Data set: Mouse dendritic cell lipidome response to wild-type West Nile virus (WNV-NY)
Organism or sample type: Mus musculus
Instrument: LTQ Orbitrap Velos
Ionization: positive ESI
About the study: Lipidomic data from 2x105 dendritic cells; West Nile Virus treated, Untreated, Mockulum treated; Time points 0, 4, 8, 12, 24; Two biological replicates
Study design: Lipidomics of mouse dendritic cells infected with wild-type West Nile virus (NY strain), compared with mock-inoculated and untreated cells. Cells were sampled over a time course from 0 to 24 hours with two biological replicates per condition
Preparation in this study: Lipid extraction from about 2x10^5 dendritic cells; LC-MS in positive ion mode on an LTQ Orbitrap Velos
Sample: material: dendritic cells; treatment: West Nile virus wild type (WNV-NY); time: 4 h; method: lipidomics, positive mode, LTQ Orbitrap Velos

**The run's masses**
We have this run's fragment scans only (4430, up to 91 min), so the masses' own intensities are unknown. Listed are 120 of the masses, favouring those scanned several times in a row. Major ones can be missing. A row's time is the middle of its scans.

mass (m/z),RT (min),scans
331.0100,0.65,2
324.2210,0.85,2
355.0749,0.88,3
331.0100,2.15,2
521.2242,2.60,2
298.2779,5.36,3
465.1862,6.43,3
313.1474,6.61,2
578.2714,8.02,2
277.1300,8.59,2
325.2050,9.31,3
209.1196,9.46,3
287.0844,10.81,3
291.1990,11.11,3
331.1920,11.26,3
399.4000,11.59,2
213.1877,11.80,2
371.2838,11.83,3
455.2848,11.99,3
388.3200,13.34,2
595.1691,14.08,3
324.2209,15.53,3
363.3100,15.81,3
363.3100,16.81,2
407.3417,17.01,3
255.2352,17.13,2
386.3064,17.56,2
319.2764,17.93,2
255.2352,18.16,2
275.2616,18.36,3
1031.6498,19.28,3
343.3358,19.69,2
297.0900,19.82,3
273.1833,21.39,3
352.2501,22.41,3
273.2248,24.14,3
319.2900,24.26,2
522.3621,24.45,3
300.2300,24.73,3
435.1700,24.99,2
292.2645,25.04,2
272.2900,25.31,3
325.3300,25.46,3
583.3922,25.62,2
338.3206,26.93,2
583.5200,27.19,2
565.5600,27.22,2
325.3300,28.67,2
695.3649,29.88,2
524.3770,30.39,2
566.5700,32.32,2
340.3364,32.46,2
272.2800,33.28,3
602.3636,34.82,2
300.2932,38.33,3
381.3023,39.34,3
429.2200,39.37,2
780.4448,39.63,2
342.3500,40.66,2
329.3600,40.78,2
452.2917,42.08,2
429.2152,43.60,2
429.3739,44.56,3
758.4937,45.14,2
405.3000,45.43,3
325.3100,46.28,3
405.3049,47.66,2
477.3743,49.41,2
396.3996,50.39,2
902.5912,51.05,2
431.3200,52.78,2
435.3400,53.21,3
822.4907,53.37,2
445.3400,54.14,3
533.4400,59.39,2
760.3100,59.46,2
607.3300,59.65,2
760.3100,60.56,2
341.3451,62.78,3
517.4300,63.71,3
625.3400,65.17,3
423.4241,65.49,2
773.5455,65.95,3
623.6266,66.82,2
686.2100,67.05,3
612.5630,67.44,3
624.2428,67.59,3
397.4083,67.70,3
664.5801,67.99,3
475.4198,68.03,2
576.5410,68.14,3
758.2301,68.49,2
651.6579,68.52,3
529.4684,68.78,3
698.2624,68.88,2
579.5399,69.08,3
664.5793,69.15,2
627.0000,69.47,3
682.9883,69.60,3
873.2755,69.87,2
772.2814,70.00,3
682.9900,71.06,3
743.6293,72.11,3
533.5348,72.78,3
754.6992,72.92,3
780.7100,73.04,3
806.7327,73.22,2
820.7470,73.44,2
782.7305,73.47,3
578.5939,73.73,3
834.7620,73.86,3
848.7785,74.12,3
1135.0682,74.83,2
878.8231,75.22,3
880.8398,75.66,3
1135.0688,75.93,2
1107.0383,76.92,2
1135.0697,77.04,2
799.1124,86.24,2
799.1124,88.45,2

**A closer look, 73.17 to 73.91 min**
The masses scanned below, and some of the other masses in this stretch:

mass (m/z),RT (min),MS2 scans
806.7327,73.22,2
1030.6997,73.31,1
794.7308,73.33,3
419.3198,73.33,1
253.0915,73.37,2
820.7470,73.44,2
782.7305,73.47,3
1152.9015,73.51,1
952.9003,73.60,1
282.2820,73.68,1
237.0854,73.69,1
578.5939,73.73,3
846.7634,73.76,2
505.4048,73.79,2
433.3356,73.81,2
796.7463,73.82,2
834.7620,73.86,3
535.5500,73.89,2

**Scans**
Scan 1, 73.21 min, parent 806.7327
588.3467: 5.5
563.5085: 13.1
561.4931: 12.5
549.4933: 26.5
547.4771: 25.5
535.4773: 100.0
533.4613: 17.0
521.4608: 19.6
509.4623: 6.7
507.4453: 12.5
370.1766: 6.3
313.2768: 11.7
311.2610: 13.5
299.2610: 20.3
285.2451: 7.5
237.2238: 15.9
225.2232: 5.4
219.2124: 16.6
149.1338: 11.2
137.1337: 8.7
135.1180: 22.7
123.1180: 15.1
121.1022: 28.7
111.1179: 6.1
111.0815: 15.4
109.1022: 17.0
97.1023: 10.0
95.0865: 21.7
[M+NH4]+ of TG 47:2, C50H92O6 (rule-based lipid annotation). Only the total of carbons and double bonds is known.

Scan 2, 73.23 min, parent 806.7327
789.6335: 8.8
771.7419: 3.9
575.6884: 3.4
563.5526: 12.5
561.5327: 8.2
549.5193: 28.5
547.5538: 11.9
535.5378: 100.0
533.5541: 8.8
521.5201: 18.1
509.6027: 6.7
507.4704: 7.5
Ion formula probably C50H96NO6+. Likely class: Glycerolipids. A better scan would help confirm this.

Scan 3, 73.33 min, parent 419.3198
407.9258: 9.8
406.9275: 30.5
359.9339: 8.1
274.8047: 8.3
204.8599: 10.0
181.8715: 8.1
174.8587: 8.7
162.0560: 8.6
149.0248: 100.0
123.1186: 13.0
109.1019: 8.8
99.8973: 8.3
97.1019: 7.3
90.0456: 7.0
Ion formula probably C26H43O4+. Likely class: Benzene and substituted derivatives.

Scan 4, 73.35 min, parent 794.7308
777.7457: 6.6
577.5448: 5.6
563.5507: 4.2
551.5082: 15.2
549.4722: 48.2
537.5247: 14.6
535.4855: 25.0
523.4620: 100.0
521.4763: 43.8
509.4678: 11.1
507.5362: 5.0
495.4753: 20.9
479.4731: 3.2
Ion formula C49H96NO6+; adduct and structure open.

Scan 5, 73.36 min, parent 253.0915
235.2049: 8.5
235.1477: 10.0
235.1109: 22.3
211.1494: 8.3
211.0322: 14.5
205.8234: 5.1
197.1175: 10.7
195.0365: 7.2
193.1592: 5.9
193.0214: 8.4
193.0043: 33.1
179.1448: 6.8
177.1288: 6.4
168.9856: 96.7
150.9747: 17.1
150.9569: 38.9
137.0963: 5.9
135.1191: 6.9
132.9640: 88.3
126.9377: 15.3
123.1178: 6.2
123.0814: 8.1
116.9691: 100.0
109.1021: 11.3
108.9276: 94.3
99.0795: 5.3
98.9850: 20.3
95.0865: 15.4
Small ions: 123.1178 C9H15+, 109.1021 C8H13+, 95.0865 C7H11+. No formula scored well. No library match.

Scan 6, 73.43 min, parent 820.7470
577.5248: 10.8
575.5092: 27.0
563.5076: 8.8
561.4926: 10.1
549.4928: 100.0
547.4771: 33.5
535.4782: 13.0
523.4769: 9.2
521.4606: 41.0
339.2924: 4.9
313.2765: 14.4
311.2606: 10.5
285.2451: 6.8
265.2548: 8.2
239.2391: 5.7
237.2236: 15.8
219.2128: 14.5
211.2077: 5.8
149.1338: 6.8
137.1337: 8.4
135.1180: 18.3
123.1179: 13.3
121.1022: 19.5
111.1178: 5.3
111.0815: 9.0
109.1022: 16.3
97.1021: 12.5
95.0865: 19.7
[M+NH4]+ of TG 48:2, C51H94O6 (rule-based lipid annotation). Sum composition; the individual chains are not resolved.

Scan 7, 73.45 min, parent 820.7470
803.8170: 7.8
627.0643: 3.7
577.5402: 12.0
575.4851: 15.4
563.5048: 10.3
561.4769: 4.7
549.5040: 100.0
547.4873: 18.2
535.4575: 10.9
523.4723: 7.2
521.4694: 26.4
Ion formula C51H98NO6+; adduct and structure open.

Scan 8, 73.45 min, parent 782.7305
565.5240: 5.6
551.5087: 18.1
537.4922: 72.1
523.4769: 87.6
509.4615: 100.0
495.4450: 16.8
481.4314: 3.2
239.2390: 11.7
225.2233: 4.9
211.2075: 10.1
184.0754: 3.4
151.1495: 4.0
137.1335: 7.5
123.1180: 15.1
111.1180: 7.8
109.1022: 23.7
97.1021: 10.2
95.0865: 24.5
Lipid: TG 45:0 (C48H92O6, [M+NH4]+). Sum composition; the individual chains are not resolved.

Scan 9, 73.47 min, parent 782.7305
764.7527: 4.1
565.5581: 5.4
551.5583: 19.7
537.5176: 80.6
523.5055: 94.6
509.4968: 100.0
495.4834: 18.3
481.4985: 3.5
Ion formula C48H96NO6+; adduct and structure open. Likely class: Glycerolipids.

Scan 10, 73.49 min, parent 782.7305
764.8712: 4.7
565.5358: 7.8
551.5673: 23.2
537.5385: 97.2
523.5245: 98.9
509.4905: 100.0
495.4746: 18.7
Ion formula C48H96NO6+; adduct and structure open. A better scan would help confirm this.

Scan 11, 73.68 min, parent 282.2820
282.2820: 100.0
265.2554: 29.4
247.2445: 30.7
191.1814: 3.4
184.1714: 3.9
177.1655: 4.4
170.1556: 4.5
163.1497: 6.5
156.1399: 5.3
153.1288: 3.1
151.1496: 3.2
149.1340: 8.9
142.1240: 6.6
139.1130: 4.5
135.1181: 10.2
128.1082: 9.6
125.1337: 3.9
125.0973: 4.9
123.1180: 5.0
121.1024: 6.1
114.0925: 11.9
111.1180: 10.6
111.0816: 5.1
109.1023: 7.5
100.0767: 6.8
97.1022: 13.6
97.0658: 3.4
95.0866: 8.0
Losses from the precursor: NH3 to 265.2554, H2O + NH3 to 247.2445. A weak lead: FA 18:1 amide, C18H35NO, [M+H]+.

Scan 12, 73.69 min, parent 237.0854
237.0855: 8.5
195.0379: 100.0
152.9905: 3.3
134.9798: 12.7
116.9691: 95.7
Likely calcium adduct ion: CaC8H21O3S+.

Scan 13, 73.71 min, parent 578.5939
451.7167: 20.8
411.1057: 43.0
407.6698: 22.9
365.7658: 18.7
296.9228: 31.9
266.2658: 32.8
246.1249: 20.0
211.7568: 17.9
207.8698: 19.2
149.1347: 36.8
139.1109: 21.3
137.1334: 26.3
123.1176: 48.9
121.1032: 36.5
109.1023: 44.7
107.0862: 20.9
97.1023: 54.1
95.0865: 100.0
Small ions: 149.1347 C11H17+, 123.1176 C9H15+, 109.1023 C8H13+, 97.1023 C7H13+, 95.0865 C7H11+. Formula candidates: C38H76NO2+ 0.76. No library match.

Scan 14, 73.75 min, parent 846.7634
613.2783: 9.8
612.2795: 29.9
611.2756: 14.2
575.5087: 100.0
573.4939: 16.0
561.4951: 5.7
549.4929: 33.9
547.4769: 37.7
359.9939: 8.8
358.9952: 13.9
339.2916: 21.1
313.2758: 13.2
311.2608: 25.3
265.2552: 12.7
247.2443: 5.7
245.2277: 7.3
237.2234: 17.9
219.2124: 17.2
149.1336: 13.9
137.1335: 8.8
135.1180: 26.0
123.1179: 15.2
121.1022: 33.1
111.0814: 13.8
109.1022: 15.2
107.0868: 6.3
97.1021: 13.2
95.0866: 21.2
triacylglycerol; TG 50:3; C53H96O6; [M+NH4]+.

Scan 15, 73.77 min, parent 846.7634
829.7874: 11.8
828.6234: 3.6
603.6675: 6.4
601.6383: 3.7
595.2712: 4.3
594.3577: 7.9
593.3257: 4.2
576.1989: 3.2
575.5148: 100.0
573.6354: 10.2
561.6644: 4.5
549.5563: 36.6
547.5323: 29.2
Ion formula probably C53H100NO6+. Likely class: Glycerolipids.

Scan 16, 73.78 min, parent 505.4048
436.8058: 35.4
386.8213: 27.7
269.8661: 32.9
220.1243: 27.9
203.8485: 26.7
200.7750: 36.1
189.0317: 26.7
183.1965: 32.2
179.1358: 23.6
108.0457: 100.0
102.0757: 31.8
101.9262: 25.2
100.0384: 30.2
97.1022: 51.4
Ion formula probably C30H53N2O4+.

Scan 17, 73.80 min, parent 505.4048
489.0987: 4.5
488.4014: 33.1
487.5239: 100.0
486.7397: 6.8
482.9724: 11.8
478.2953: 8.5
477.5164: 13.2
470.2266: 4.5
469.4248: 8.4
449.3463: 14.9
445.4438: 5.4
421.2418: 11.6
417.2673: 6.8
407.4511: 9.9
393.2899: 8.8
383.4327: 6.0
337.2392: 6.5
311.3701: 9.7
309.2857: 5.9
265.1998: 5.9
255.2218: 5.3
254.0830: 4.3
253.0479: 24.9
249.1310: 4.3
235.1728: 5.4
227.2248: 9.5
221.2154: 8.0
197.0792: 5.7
Ion formula probably C30H53N2O4+.

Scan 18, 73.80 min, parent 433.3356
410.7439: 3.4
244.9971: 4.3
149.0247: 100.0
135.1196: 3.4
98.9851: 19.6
Formula candidates: C27H45O4+ 0.15. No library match.

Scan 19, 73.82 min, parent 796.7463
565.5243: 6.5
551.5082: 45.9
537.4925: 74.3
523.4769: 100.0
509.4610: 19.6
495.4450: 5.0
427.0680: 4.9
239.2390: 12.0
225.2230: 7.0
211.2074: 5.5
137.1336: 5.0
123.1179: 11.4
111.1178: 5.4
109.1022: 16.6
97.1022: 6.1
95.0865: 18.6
Lipid: TG 46:0 (C49H94O6, [M+NH4]+). Sum composition; the individual chains are not resolved.

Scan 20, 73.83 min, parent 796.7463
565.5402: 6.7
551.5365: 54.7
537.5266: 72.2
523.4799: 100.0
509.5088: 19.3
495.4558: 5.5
Ion formula C49H98NO6+; adduct and structure open. A better scan would help confirm this.

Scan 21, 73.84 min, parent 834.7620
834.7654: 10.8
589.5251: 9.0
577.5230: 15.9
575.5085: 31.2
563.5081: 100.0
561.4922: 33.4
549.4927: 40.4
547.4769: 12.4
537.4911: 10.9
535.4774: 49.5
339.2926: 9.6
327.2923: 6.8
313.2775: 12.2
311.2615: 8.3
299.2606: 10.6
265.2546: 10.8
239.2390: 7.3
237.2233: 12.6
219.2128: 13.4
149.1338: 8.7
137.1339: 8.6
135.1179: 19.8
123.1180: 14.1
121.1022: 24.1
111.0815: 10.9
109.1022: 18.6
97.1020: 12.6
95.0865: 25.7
Level 3: TG 49:2 | C52H96O6 | [M+NH4]+. Sum composition; the individual chains are not resolved.

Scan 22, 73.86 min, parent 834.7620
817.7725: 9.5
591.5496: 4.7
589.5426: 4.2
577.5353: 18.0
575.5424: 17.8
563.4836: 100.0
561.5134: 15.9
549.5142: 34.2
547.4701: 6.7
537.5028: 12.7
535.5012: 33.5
Ion formula probably C52H100NO6+.

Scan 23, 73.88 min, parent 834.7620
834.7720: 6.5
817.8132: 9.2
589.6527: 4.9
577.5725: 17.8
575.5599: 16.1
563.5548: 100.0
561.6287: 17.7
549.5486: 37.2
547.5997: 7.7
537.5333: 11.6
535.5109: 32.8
Ion formula probably C52H100NO6+. A better scan would help confirm this.

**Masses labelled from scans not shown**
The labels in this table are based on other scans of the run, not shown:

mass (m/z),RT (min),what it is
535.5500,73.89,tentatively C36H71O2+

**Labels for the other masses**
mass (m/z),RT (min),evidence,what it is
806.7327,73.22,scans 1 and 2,"TG 47:2, C50H92O6 [M+NH4]+"
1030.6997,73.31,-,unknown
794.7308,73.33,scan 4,probably C49H96NO6+
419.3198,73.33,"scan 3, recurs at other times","tentatively C26H43O4+ (perhaps background, or a peak's tail)"
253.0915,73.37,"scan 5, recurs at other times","unknown (perhaps background, or a peak's tail)"
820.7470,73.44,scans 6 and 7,"TG 48:2, C51H94O6 [M+NH4]+"
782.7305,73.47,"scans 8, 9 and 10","TG 45:0, C48H92O6 [M+NH4]+"
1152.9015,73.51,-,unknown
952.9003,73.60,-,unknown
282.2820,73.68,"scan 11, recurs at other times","tentatively FA 18:1 amide, C18H35NO [M+H]+, usually a lab contaminant (perhaps background, or a peak's tail)"
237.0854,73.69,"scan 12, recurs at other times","probably a calcium adduct ion (perhaps background, or a peak's tail)"
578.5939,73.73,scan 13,unknown
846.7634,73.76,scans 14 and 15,"TG 50:3, C53H96O6 [M+NH4]+"
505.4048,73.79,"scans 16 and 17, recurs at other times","tentatively C30H53N2O4+ (perhaps background, or a peak's tail)"
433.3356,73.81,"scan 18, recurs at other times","unknown (perhaps background, or a peak's tail)"
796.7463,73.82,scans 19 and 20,"TG 46:0, C49H94O6 [M+NH4]+"
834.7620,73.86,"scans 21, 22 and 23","TG 49:2, C52H96O6 [M+NH4]+"